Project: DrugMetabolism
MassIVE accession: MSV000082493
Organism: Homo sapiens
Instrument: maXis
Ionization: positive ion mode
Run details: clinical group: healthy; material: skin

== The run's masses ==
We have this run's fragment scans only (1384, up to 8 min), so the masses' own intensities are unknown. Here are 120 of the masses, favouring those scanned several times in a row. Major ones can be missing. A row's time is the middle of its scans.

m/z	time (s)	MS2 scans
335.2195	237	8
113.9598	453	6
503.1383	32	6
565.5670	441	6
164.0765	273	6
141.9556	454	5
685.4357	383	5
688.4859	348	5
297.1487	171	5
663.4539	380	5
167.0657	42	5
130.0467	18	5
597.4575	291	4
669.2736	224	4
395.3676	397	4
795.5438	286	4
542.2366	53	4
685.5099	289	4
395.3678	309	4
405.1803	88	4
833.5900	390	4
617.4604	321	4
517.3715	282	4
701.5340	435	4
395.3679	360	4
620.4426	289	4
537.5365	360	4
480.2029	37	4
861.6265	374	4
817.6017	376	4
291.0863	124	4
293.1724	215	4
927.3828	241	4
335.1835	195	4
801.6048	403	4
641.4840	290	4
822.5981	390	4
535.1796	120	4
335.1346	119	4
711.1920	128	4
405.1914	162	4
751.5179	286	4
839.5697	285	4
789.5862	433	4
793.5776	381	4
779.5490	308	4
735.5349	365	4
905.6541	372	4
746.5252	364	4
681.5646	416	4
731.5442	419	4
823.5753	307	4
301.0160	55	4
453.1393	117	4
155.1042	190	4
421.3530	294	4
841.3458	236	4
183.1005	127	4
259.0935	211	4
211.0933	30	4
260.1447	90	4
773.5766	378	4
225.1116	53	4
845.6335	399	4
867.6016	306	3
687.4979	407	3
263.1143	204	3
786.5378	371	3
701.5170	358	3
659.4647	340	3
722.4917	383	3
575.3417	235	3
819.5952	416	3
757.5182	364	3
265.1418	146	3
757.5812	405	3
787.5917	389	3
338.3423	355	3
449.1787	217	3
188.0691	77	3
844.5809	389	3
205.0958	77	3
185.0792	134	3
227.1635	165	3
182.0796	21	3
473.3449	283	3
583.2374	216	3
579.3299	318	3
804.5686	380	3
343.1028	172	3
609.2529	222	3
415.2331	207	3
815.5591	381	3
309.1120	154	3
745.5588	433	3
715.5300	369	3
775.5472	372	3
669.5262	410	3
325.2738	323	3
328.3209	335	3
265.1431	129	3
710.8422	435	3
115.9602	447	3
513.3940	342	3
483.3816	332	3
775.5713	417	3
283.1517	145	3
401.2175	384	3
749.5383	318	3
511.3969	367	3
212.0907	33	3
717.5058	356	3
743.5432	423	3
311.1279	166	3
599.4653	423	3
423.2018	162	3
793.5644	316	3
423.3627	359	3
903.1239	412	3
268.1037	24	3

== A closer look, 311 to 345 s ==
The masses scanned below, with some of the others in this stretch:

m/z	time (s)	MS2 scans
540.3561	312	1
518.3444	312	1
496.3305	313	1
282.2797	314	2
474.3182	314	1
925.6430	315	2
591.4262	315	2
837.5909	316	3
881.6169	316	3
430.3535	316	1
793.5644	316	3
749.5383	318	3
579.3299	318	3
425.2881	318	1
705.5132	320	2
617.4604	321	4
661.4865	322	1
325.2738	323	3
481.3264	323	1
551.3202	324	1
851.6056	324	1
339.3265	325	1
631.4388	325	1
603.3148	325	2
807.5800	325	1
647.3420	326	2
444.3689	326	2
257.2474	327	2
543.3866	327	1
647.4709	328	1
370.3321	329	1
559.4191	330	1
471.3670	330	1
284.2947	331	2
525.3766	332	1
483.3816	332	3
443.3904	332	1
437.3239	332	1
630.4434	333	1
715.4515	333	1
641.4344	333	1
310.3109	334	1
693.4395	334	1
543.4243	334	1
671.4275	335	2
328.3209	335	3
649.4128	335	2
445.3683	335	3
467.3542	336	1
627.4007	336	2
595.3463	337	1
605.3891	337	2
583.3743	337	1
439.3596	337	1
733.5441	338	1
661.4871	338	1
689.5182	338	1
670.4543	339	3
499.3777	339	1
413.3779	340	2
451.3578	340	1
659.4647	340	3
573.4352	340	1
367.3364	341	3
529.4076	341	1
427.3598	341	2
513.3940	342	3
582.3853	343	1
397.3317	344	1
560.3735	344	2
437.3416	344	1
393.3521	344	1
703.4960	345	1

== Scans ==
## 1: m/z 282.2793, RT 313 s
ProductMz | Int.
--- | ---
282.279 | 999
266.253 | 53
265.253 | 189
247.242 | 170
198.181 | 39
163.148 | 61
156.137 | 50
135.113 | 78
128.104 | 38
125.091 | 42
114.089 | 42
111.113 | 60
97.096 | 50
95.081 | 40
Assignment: Likely the lipid FA 18:1 amide (C18H35NO, [M+H]+).

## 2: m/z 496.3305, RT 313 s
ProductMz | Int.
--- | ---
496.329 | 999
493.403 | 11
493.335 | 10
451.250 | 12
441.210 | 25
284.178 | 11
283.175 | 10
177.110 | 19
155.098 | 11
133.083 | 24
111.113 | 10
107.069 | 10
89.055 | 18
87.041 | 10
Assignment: Tentative composition C27H46NO7+. The call may need more than this one scan.

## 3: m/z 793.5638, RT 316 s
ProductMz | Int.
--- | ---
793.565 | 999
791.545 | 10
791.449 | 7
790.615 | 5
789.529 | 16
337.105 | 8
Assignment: Tentative composition C44H83NaO8P+. This ion alone may not settle the call.

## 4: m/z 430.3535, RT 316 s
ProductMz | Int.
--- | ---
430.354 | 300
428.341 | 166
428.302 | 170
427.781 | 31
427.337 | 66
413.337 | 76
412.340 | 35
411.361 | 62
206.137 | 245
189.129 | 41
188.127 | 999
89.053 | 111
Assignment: Likely formula C24H47NO5 ([M+H]+, ion C24H48NO5+). Confidence 0.91. Likely class: Fatty Acyls. This scan alone may not settle the call.
Peak assignments: 188.127: C9H18NO3+ | 206.137: C9H20NO4+ | 430.354: C24H48NO5+ (precursor)

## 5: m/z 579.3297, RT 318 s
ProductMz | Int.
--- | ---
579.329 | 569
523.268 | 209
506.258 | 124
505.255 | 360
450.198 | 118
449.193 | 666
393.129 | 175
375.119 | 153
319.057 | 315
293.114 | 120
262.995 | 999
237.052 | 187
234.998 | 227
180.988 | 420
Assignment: Tentative composition C28H52O10P+. Confidence 0.67.
Peak assignments: 180.988: C4H6O6P+ | 234.998: C7H8O7P+ | 393.129: C16H26O9P+ (loss of C12H26O) | 449.193: C20H34O9P+ (loss of C8H18O) | 505.255: C24H42O9P+ (loss of C4H10O) | 523.268: C24H44O10P+ (loss of C4H8) | 579.329: C28H52O10P+ (precursor)

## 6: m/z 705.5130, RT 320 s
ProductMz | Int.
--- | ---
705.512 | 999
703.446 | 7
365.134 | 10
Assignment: Tentative composition C36H74NaO11+. This ion alone may not settle the call.

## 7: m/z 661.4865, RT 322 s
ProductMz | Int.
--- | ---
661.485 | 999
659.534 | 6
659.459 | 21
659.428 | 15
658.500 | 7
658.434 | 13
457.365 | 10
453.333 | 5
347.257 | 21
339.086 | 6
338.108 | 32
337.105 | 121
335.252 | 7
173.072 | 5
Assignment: Tentative composition C34H70NaO10+. This ion alone may not settle the call.

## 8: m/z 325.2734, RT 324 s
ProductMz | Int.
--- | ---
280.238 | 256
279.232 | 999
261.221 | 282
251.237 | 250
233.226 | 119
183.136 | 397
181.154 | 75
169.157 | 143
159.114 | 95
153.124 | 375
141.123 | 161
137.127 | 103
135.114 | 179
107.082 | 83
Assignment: A weak lead: FA 18:2;O ethyl ester, C20H36O3, [M+H]+. Confidence 0.53.
Peak assignments: 159.114: C12H15+ | 169.157: C11H21O+ (loss of C9H16O2) | 183.136: C11H19O2+ (loss of C9H18O) | 233.226: C17H29+ (loss of C3H8O3) | 251.237: C17H31O+ (loss of C3H6O2) | 261.221: C18H29O+ | 279.232: C18H31O2+ (loss of C2H6O)

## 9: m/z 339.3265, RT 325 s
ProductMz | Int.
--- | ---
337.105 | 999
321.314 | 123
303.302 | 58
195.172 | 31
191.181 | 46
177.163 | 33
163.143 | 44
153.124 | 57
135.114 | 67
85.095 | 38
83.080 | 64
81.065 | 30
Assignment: Tentative composition C22H43O2+. Much of the strong signal is not assigned to this ion.

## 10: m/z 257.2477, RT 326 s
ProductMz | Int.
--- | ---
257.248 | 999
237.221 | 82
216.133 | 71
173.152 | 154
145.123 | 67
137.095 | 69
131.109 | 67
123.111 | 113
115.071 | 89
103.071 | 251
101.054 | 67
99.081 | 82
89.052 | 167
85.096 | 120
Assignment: Tentative composition C16H33O2+.

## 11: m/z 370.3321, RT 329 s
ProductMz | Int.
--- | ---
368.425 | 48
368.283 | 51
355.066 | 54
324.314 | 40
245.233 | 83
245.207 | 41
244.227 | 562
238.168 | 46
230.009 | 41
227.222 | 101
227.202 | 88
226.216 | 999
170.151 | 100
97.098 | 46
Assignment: Tentatively 6-(hexadecanoylamino)hexanoic acid, CCCCCCCCCCCCCCCC(=O)NCCCCCC(=O)O or a related isomer (C22H43NO3, [M+H]+). Confidence 0.65. Likely class: Fatty Acyls.
Peak assignments: 170.151: C10H20NO+ | 226.216: C14H28NO+ (loss of C8H16O2) | 244.227: C14H30NO2+ (loss of C8H14O)

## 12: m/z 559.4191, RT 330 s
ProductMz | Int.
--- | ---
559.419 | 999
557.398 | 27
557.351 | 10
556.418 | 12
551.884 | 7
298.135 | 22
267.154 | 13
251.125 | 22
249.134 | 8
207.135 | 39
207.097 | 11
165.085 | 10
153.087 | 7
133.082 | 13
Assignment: Composition C29H60NaO8+; not identified further. This ion alone may not settle the call.

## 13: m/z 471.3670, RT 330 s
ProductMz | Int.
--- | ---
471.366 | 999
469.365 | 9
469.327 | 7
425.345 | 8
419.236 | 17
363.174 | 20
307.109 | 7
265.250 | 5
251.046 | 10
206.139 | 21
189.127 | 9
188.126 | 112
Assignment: Tentative composition C25H52NaO6+. This ion alone may not settle the call.

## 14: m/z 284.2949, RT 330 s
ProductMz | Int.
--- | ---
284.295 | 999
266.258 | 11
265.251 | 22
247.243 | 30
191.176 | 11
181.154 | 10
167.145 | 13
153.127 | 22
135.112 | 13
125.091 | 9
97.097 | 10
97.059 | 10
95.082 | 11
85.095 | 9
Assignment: Tentative composition C18H38NO+.

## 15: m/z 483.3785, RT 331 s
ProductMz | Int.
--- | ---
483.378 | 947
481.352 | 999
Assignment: Composition C30H52NaO3+; not identified further. This scan alone may not settle the call.

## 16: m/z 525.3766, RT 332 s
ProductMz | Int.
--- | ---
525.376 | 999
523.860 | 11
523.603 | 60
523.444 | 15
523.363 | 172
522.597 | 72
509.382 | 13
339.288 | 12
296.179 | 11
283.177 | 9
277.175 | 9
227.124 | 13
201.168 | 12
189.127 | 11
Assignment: Tentative composition C28H54NaO7+. This scan alone may not settle the call.

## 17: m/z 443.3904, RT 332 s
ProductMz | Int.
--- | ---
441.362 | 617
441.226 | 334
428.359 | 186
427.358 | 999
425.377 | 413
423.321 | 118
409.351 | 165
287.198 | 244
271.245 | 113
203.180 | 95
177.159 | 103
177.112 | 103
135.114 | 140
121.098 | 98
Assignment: Composition C30H51O2+; not identified further. This scan alone may not settle the call.

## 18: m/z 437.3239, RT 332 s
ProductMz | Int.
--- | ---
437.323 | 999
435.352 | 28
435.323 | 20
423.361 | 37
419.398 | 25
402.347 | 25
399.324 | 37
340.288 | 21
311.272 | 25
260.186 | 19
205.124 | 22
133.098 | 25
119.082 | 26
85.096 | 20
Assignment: Tentative composition C24H46NaO5+. This ion alone may not settle the call.

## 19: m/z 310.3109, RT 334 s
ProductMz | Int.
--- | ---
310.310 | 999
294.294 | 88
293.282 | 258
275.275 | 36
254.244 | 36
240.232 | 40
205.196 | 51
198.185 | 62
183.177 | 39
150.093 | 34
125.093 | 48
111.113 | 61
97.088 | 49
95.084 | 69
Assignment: Tentative composition C20H40NO+.

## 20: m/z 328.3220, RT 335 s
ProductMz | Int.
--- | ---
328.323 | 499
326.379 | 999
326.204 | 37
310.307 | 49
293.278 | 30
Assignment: Tentative composition C20H42NO2+. Much of the strong signal is not assigned to this ion.

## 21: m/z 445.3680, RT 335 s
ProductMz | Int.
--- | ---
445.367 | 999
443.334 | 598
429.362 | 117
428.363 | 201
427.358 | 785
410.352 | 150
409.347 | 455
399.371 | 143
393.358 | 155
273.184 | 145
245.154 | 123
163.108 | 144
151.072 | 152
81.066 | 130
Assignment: Tentative composition C29H49O3+.

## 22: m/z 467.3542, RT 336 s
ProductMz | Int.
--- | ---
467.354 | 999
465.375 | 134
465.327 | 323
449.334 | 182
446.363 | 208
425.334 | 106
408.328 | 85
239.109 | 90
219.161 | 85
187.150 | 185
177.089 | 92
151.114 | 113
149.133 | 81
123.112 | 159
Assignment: Tentative composition C31H47O3+. This scan alone may not settle the call. Much of the strong signal is not assigned to this ion.

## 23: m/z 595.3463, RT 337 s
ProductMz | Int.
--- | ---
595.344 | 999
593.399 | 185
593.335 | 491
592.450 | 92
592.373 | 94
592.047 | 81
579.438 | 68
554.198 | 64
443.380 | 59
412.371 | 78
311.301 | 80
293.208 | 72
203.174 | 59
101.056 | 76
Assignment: Tentative composition C30H52NaO10+. This ion alone may not settle the call.

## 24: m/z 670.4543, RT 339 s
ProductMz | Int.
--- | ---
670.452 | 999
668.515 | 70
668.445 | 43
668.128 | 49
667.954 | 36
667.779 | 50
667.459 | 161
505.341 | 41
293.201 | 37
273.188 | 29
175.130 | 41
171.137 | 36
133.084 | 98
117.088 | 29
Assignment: No confident match or formula.

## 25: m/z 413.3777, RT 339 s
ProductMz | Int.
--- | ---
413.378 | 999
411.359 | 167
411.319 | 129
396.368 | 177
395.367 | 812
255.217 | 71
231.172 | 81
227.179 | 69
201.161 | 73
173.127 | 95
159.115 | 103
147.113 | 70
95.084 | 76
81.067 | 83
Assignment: Composition C29H49O+; not identified further. Confidence 0.95.
Peak assignments: 95.084: C7H11+ | 159.115: C12H15+ | 201.161: C15H21+ | 227.179: C17H23+ (loss of C12H26O) | 231.172: C16H23O+ (loss of C13H26) | 395.367: C29H47+ (loss of H2O) | 413.378: C29H49O+ (precursor)
Candidates for C29H48O [M+H]+, with the chance of each: 4,4-dimethyl-8,14-cholestadien-3beta-ol, CC(C)CCCC(C)C1CC=C2C3=C(CCC21C)C1(C)CCC(O)C(C)(C)C1CC3 0.08 | CCC1CC(O)CC2=CCC3C4CCC(C(C)C=CCC(C)C)C4(C)CCC3C21C 0.04 | other 0.88

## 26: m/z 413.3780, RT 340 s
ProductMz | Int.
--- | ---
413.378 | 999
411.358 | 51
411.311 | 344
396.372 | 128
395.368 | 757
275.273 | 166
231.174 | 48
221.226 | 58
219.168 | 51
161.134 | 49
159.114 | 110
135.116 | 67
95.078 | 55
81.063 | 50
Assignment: Composition C29H49O+; not identified further. Confidence 0.95.
Peak assignments: 135.116: C10H15+ | 159.114: C12H15+ | 221.226: C16H29+ (loss of C13H20O) | 231.174: C16H23O+ (loss of C13H26) | 275.273: C20H35+ (loss of C9H14O) | 395.368: C29H47+ (loss of H2O) | 413.378: C29H49O+ (precursor)

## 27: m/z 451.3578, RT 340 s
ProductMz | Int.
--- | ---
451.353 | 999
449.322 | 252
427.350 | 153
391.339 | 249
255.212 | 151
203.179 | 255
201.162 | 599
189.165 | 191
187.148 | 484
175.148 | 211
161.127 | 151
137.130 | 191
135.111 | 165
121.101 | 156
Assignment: Composition C31H47O2+; not identified further.

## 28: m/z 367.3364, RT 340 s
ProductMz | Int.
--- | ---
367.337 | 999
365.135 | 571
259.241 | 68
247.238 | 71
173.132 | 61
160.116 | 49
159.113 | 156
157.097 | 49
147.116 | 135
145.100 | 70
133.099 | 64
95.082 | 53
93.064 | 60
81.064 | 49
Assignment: Tentative composition C27H43+.

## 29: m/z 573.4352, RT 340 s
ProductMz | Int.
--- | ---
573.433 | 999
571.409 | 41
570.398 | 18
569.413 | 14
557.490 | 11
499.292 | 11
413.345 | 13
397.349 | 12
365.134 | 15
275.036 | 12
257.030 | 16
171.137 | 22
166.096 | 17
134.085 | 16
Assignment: Composition C30H62NaO8+; not identified further. This ion alone may not settle the call.

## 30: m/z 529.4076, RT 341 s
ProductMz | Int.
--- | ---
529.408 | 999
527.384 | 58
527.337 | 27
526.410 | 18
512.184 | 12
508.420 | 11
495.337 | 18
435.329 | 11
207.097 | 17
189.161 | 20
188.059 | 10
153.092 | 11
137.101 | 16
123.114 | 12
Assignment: Tentative composition C28H58NaO7+. This ion alone may not settle the call.

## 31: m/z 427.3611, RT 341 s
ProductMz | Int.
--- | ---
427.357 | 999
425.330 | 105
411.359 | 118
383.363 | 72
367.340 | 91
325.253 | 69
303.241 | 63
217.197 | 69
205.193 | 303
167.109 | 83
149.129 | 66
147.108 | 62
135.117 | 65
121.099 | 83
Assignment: Tentative composition C29H47O2+. This scan alone may not settle the call.

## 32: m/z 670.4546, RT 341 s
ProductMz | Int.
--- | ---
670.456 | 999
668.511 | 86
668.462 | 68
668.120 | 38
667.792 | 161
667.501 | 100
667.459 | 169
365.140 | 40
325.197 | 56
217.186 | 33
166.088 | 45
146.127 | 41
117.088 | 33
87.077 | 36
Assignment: By mass alone: 146.127 C6H16N3O+.

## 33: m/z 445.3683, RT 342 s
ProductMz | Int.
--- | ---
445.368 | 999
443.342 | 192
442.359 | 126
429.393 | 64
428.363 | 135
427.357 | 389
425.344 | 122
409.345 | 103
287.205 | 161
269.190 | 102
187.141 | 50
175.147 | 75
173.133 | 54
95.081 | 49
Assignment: Tentative composition C29H49O3+.

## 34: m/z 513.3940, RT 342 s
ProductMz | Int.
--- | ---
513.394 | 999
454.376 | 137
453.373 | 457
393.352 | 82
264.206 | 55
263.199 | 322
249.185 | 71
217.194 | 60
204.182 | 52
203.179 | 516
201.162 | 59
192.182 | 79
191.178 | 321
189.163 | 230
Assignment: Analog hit: Oleanolic acid 3-acetate | CC(=O)OC1CCC2(C)C(CCC3(C)C2CC=C2C4CC(C)(C)CCC4(C(=O)O)CCC23C)C1(C)C | [M+H]+ | delta +14.0157 | +CH2. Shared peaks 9, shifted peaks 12. Ion C33H53O4+, neutral C33H52O4. The scaffold is a hypothesis.
Peak assignments: 189.163: C14H21+ | 191.178: C14H23+ | 201.162: C15H21+ | 203.179: C15H23+ | 217.194: C16H25+ | 249.185: C16H25O2+ | 263.199: C17H27O2+ | 393.352: C29H45+ (loss of C4H8O4) | 453.373: C31H49O2+ (loss of C2H4O2)

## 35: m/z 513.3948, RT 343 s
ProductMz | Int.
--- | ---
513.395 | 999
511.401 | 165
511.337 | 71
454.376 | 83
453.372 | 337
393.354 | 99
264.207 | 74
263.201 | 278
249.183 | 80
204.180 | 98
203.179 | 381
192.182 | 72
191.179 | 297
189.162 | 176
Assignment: Composition C33H53O4+; not identified further. Confidence 1.00. Likely class: Prenol lipids.
Peak assignments: 189.162: C14H21+ | 191.179: C14H23+ | 203.179: C15H23+ | 249.183: C16H25O2+ | 263.201: C17H27O2+ | 393.354: C29H45+ (loss of C4H8O4) | 453.372: C31H49O2+ (loss of C2H4O2) | 513.395: C33H53O4+ (precursor)

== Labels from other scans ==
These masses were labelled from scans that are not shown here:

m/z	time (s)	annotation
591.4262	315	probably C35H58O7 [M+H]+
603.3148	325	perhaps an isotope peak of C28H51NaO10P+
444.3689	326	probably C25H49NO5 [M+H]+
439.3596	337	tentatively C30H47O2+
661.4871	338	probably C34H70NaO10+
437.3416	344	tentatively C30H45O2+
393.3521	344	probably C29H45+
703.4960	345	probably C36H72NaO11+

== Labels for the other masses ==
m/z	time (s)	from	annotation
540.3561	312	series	likely a PEG-type polymer or detergent, in a series with steps of C2H4O
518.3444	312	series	likely a PEG-type polymer or detergent, in a series with steps of C2H4O
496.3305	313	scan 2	tentatively C27H46NO7+, in a PEG-type series, so probably a contaminant
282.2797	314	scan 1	likely FA 18:1 amide, C18H35NO [M+H]+, usually a lab contaminant
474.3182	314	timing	probably [M+2Na-H]+ of the molecule that gives 430.3535 (C24H47NO5)
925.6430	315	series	likely a PEG-type polymer or detergent, in a series with steps of C2H4O
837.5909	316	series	likely a PEG-type polymer or detergent, in a series with steps of C2H4O
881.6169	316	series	likely a PEG-type polymer or detergent, in a series with steps of C2H4O
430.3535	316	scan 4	probably C24H47NO5 [M+H]+
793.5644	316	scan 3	tentatively C44H83NaO8P+, in a PEG-type series, so probably a contaminant
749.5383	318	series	likely a PEG-type polymer or detergent, in a series with steps of C2H4O
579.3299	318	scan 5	tentatively C28H52O10P+
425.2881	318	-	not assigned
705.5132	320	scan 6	tentatively C36H74NaO11+, in a PEG-type series, so probably a contaminant
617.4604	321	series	likely a PEG-type polymer or detergent, in a series with steps of C2H4O
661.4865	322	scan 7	tentatively C34H70NaO10+, in a PEG-type series, so probably a contaminant
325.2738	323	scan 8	tentatively FA 18:2;O ethyl ester, C20H36O3 [M+H]+
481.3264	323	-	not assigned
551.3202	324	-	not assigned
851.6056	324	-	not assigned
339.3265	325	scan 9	tentatively C22H43O2+ (the spectrum may be mixed)
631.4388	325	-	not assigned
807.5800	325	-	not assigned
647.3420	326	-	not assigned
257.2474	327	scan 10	tentatively C16H33O2+
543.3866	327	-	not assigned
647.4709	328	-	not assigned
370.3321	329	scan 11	tentatively 6-(hexadecanoylamino)hexanoic acid or an isomer, C22H43NO3 [M+H]+
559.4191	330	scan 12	probably C29H60NaO8+
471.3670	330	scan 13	tentatively C25H52NaO6+
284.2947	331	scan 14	tentatively C18H38NO+
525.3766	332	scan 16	tentatively C28H54NaO7+
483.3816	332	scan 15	probably C30H52NaO3+
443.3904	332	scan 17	probably C30H51O2+
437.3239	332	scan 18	tentatively C24H46NaO5+
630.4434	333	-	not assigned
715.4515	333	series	likely a PEG-type polymer or detergent, in a series with steps of C2H4O
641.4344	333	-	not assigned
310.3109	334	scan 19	tentatively C20H40NO+
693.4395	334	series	likely a PEG-type polymer or detergent, in a series with steps of C2H4O
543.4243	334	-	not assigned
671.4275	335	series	likely a PEG-type polymer or detergent, in a series with steps of C2H4O
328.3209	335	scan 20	tentatively C20H42NO2+ (the spectrum may be mixed)
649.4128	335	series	likely a PEG-type polymer or detergent, in a series with steps of C2H4O
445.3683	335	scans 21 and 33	tentatively C29H49O3+
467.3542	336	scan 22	tentatively C31H47O3+ (the spectrum may be mixed)
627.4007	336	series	likely a PEG-type polymer or detergent, in a series with steps of C2H4O
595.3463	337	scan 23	tentatively C30H52NaO10+
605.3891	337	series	likely a PEG-type polymer or detergent, in a series with steps of C2H4O
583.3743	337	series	likely a PEG-type polymer or detergent, in a series with steps of C2H4O
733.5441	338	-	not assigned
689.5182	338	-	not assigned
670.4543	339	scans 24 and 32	not assigned
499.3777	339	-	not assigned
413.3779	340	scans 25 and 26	C29H49O+
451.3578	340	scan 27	probably C31H47O2+
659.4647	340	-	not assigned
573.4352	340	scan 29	probably C30H62NaO8+
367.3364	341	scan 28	tentatively C27H43+
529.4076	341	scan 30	tentatively C28H58NaO7+
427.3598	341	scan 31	tentatively C29H47O2+
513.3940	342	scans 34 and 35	probably C33H52O4 [M+H]+
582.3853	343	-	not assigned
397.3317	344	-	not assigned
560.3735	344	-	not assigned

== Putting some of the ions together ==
- At 316 s, 2 masses probably come from one molecule, C24H47NO5: 430.3535 [M+H]+ and 474.3182 [M+2Na-H]+.